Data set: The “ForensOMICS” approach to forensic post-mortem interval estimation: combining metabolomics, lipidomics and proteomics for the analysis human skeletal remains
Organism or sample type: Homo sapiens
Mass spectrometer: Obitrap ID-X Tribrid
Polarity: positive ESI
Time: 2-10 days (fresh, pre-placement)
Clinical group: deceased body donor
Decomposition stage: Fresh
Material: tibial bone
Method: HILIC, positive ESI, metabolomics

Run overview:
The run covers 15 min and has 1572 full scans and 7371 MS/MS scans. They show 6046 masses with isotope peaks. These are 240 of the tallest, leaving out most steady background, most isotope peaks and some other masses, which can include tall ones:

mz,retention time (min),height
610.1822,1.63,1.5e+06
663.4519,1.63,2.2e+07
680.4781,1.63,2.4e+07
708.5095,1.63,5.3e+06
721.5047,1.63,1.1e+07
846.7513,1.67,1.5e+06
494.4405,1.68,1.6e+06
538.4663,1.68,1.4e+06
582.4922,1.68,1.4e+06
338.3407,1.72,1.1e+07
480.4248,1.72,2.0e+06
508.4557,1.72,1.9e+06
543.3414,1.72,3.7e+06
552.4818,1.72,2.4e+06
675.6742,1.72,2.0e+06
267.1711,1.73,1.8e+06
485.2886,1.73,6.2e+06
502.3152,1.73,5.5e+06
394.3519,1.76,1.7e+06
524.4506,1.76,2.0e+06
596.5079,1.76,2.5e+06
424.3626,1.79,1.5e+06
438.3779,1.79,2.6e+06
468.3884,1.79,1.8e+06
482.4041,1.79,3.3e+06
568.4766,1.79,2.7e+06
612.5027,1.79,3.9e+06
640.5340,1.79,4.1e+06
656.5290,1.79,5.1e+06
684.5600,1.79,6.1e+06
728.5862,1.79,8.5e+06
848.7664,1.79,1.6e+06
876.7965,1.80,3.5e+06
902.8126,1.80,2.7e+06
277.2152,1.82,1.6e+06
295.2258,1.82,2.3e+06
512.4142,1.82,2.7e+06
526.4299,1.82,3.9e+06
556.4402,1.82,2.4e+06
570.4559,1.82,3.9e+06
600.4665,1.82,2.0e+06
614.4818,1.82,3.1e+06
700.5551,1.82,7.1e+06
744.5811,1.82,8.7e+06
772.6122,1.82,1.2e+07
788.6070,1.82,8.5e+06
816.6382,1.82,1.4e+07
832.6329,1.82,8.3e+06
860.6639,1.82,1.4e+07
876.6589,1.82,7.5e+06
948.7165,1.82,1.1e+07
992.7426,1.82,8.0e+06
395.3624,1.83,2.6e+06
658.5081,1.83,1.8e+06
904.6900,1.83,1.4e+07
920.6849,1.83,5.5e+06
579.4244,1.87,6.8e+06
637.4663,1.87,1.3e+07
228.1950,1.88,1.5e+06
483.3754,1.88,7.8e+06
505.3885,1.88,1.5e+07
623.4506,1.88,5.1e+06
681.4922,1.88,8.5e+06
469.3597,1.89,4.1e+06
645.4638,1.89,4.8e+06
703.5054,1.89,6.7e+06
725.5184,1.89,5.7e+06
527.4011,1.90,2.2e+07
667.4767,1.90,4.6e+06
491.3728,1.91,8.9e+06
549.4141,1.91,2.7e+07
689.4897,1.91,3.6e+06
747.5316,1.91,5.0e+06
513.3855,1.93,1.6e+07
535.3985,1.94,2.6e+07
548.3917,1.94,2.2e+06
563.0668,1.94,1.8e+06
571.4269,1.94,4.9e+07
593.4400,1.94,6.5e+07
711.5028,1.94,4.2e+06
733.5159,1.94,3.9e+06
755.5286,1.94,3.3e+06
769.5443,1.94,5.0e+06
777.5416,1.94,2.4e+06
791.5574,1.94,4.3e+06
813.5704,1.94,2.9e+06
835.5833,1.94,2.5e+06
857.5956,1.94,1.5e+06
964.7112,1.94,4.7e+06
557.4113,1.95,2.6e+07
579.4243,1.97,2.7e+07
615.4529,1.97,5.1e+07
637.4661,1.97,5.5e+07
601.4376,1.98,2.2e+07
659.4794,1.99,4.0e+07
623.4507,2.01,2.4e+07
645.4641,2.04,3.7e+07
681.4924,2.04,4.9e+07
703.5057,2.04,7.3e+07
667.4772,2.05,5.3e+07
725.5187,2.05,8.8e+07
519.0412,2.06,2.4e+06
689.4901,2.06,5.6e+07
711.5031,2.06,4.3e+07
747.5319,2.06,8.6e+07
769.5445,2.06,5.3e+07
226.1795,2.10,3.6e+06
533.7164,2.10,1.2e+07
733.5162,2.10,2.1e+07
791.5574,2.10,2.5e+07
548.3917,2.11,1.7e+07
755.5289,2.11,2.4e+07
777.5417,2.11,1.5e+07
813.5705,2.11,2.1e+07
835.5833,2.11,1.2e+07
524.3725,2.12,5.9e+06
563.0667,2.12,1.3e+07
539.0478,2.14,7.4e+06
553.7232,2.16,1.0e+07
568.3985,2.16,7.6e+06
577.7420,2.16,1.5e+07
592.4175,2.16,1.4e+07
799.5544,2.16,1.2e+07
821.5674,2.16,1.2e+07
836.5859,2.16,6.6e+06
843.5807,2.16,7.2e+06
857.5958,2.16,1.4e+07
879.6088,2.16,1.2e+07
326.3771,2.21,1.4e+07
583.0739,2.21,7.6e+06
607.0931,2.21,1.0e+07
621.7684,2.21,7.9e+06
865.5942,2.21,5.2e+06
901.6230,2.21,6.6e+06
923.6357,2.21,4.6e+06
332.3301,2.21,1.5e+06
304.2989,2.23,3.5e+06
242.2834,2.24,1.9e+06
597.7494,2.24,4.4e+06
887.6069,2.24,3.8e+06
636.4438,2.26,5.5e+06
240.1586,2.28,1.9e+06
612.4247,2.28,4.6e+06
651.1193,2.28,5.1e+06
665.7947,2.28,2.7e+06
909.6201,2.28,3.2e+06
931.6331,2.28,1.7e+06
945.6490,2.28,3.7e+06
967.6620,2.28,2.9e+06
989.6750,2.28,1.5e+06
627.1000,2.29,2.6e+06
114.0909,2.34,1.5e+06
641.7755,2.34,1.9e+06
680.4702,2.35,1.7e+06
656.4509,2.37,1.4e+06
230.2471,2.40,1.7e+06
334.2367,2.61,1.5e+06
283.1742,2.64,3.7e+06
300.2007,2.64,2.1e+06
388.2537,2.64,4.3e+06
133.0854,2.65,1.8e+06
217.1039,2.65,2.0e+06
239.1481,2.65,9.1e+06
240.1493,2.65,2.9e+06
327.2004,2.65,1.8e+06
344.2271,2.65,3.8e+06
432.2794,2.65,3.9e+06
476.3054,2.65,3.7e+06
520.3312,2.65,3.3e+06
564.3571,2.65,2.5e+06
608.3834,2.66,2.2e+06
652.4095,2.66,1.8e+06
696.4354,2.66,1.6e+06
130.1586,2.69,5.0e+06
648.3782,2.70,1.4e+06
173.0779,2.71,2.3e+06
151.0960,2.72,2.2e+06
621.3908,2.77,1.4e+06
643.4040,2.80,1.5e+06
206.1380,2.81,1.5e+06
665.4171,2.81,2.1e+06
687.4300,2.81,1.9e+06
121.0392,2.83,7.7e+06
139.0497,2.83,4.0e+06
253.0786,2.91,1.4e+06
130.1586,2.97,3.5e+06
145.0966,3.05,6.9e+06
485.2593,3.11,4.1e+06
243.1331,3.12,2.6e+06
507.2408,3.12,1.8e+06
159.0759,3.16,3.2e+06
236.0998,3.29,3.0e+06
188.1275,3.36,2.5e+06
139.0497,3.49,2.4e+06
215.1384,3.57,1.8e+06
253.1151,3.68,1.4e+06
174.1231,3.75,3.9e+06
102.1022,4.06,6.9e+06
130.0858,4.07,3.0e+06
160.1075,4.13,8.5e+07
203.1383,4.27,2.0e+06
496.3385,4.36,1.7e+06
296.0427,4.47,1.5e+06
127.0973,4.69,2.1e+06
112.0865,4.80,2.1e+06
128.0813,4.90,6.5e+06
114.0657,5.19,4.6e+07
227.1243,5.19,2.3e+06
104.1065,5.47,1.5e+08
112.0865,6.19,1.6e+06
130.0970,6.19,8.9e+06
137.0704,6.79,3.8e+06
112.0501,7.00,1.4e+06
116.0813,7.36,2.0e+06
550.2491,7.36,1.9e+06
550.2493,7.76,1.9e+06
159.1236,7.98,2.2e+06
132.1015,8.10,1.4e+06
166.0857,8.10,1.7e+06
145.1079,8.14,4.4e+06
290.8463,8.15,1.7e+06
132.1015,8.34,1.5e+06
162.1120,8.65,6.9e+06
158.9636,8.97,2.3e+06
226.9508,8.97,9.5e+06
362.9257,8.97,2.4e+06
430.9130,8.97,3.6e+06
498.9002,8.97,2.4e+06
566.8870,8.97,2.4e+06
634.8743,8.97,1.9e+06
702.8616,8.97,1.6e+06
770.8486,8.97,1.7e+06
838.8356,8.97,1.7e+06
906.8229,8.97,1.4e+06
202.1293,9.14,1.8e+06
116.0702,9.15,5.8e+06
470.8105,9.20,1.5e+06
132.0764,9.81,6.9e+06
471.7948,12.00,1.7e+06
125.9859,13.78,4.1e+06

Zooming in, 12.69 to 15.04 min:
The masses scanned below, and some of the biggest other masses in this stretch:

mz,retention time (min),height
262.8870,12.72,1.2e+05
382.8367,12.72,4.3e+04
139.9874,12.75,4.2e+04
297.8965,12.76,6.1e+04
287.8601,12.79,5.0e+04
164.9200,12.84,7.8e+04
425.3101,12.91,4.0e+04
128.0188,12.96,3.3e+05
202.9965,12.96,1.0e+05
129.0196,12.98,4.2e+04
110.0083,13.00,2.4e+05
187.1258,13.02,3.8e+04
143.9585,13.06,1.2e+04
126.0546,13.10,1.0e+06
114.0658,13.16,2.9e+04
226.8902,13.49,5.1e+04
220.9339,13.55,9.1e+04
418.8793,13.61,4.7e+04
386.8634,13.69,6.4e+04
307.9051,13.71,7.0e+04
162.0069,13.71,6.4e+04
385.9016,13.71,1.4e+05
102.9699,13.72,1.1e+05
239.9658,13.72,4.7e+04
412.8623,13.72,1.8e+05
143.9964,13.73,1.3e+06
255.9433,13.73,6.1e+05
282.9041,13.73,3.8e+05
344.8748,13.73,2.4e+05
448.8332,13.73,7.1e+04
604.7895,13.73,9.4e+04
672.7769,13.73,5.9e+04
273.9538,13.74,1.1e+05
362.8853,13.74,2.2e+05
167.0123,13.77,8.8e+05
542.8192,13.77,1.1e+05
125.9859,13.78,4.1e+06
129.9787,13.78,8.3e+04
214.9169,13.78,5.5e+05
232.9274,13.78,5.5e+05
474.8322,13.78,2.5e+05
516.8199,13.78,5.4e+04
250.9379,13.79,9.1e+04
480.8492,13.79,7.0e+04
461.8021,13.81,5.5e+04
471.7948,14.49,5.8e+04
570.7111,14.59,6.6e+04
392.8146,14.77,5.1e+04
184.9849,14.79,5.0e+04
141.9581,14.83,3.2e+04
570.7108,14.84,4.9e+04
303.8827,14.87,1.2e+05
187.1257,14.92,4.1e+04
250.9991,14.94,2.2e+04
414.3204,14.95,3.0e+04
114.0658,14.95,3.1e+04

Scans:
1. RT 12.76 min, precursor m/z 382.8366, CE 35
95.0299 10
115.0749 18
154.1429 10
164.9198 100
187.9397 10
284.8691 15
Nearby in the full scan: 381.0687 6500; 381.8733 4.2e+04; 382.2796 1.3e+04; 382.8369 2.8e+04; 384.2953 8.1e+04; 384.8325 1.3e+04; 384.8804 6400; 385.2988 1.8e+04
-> Likely inorganic or metal-containing ion. A better scan would help confirm this. (p = 0.78)

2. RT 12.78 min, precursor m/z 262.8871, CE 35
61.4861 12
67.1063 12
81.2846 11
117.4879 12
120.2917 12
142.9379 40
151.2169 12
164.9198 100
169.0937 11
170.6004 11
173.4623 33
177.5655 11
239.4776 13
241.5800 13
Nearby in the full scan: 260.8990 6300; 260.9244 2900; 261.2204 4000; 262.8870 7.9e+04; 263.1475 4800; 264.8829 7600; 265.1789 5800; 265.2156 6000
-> Likely inorganic or metal-containing ion. A better scan would help confirm this. (p = 0.78)

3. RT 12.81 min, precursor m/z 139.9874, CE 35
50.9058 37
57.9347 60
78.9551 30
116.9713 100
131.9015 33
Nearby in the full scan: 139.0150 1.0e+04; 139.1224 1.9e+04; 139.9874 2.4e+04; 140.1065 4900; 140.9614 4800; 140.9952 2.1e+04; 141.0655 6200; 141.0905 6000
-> Likely inorganic or metal-containing ion. (p = 0.65)

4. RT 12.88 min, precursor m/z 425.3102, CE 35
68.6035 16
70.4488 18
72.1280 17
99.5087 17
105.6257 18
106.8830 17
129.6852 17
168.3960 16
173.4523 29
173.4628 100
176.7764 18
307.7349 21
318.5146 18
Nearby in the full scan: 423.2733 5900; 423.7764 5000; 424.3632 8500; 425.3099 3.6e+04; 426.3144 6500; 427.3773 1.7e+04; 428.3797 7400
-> Best ion formula, uncertain: C21H45O8+. A better scan would help confirm this. Much of the strong signal is not assigned to this ion.

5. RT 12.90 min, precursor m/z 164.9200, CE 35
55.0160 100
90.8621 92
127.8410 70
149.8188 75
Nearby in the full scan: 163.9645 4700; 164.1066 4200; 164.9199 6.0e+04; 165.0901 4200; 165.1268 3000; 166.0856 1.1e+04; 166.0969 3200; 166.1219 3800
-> Likely inorganic or metal-containing ion. (p = 0.65)

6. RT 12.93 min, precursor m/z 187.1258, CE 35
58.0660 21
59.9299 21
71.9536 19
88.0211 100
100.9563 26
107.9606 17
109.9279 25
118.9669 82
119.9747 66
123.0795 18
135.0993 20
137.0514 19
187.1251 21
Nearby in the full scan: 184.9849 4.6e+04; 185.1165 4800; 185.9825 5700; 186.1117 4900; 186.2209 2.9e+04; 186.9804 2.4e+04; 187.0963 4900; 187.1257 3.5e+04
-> Best ion formula, uncertain: C9H19N2S+. Much of the strong signal is not assigned to this ion.

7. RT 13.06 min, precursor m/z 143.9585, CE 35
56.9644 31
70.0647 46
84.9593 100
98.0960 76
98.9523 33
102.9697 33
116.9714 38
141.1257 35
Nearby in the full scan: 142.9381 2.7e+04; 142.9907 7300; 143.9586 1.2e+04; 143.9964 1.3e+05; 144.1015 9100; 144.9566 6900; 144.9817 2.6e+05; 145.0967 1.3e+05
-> Likely inorganic or metal-containing ion. (p = 0.65) The spectrum may be mixed.

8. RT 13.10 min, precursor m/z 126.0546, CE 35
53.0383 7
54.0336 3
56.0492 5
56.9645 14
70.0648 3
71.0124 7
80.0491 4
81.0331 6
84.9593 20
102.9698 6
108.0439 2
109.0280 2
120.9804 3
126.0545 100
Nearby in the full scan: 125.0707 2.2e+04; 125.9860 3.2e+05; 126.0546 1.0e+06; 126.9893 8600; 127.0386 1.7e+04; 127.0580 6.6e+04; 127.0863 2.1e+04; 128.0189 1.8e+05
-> Likely formula C6H7NO2 ([M+H]+, ion C6H8NO2+).

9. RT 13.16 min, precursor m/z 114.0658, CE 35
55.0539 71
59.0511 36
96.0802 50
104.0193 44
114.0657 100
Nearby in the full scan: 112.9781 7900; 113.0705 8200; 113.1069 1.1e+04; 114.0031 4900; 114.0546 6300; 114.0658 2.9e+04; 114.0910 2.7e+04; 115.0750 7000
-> Likely formula C4H7N3O ([M+H]+, ion C4H8N3O+). The spectrum may be mixed.

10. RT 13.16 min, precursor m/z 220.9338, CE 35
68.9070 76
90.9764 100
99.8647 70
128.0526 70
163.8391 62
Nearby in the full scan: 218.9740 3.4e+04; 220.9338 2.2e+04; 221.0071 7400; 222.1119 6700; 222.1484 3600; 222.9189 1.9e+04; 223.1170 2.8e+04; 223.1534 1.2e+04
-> Likely inorganic or metal-containing ion. (p = 0.65)

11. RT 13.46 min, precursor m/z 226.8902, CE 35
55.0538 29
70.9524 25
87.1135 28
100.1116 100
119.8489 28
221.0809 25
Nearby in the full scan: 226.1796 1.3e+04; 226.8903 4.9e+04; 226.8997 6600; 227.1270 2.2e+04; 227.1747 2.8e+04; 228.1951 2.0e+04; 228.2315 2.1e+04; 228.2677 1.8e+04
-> Not annotated. The spectrum may be mixed.

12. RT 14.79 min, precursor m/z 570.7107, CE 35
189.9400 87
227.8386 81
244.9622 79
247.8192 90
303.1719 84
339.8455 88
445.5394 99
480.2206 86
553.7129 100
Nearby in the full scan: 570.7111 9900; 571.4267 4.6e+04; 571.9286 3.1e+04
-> Likely inorganic or metal-containing ion. (p = 0.65)

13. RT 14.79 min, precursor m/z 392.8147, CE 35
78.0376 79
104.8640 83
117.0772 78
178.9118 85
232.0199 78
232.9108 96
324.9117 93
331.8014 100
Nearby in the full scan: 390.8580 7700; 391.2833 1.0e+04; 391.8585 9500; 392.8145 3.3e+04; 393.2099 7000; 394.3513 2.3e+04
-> Likely inorganic or metal-containing ion. (p = 0.65)

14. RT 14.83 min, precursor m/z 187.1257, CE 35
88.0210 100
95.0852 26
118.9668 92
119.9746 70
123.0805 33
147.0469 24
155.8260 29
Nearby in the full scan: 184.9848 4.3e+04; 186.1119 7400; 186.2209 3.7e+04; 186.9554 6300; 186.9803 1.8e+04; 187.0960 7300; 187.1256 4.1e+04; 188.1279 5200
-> Composition C9H19N2S+; not identified further. A better scan would help confirm this. Much of the strong signal is not assigned to this ion.

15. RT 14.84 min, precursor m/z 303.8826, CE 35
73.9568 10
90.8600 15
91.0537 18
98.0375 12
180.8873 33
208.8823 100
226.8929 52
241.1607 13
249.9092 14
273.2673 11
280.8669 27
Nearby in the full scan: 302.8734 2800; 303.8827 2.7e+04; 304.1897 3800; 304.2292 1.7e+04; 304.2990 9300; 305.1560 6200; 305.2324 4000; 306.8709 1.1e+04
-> Likely inorganic or metal-containing ion. (p = 0.80) The spectrum may be mixed.

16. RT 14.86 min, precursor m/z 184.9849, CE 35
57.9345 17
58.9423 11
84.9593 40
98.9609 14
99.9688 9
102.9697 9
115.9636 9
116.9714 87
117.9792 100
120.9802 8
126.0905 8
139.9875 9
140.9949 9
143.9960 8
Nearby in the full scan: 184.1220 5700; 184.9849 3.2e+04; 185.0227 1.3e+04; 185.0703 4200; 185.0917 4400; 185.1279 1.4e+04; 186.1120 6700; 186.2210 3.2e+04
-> Likely inorganic or metal-containing ion. (p = 0.80) The spectrum may be mixed.

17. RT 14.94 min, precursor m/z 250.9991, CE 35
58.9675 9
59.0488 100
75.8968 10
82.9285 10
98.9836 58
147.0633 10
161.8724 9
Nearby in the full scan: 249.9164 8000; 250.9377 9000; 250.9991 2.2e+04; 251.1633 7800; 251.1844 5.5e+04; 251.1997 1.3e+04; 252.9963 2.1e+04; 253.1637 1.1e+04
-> [M+H]+ of C6H13Cl2O4P; best candidate, uncertain: Bis-(1-chloro-2-propyl) phosphate, CC(CCl)OP(=O)(O)OC(C)CCl. (p = 0.57) The spectrum may be mixed.
Peak assignments: 59.0488: C3H7O+ loss of C3H7Cl2O3P
Candidates for C6H13Cl2O4P [M+H]+, with the chance of each: Bis-(1-chloro-2-propyl) phosphate, CC(CCl)OP(=O)(O)OC(C)CCl 57%; something else 43%

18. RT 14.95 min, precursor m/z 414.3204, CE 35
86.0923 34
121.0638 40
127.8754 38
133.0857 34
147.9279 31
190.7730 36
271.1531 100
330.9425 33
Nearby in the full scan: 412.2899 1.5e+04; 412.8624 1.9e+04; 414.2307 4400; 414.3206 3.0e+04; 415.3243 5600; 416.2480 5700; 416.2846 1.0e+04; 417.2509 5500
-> Best ion formula, uncertain: C23H44NO5+. (p = 0.74).
Peak assignments: 121.0638: C8H9O+; 271.1531: C14H23O5+ loss of C9H21N

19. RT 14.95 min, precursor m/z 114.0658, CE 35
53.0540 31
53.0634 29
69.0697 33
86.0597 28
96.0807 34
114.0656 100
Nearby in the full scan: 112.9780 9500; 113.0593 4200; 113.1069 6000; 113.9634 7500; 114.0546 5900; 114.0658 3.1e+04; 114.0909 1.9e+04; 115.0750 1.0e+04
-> Best ion formula, uncertain: C4H8N3O+. A better scan would help confirm this. The spectrum may be mixed.

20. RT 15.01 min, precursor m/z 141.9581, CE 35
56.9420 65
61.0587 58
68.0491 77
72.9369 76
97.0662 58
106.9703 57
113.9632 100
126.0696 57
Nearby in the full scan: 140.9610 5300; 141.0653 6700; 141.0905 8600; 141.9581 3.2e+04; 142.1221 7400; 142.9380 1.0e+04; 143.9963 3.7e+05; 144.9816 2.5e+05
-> Likely inorganic or metal-containing ion. A better scan would help confirm this. (p = 0.78)

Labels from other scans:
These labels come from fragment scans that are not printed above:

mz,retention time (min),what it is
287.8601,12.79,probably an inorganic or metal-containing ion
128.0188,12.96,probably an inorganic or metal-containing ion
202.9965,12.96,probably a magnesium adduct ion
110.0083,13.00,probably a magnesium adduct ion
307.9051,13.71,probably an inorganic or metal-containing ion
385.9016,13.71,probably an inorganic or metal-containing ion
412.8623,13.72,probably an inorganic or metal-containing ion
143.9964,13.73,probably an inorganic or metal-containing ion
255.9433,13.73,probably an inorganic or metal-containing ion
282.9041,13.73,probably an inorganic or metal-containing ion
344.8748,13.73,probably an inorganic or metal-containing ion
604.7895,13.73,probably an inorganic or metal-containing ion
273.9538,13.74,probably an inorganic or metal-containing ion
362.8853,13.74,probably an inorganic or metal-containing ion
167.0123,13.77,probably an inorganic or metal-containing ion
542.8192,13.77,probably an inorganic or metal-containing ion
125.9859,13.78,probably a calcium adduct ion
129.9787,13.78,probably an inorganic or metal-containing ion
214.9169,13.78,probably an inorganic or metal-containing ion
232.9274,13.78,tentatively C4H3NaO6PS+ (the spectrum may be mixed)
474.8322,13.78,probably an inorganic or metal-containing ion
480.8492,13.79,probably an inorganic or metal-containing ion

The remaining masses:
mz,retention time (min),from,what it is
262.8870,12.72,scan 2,probably an inorganic or metal-containing ion
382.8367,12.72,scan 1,probably an inorganic or metal-containing ion
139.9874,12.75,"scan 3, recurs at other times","probably an inorganic or metal-containing ion (perhaps background, or a peak's tail)"
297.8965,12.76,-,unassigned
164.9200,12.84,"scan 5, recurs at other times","probably an inorganic or metal-containing ion (perhaps background, or a peak's tail)"
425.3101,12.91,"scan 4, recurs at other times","tentatively C21H45O8+ (the spectrum may be mixed) (perhaps background, or a peak's tail)"
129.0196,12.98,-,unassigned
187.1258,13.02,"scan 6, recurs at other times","tentatively C9H19N2S+ (the spectrum may be mixed) (perhaps background, or a peak's tail)"
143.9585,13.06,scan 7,probably an inorganic or metal-containing ion
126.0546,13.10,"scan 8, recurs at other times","probably C6H7NO2 [M+H]+ (perhaps background, or a peak's tail)"
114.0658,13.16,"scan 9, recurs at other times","probably C4H7N3O [M+H]+ (the spectrum may be mixed) (perhaps background, or a peak's tail)"
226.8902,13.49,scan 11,unassigned
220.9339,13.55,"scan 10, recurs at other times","probably an inorganic or metal-containing ion (perhaps background, or a peak's tail)"
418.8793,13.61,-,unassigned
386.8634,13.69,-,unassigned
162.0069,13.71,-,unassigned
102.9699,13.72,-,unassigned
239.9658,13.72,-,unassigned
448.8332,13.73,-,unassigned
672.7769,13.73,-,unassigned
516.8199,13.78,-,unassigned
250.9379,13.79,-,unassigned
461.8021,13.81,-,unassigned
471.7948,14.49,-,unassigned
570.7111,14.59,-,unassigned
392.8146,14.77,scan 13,probably an inorganic or metal-containing ion
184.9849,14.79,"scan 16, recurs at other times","probably an inorganic or metal-containing ion (perhaps background, or a peak's tail)"
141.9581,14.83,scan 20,probably an inorganic or metal-containing ion
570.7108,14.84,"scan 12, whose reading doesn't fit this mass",unassigned
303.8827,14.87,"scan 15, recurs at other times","probably an inorganic or metal-containing ion (perhaps background, or a peak's tail)"
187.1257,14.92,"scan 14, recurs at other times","probably C9H19N2S+ (the spectrum may be mixed) (perhaps background, or a peak's tail)"
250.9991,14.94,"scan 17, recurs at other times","tentatively Bis-(1-chloro-2-propyl) phosphate, C6H13Cl2O4P [M+H]+ (the spectrum may be mixed), usually a lab contaminant (perhaps background, or a peak's tail)"
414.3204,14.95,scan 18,tentatively C23H44NO5+
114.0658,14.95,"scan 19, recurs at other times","tentatively C4H8N3O+ (the spectrum may be mixed) (perhaps background, or a peak's tail)"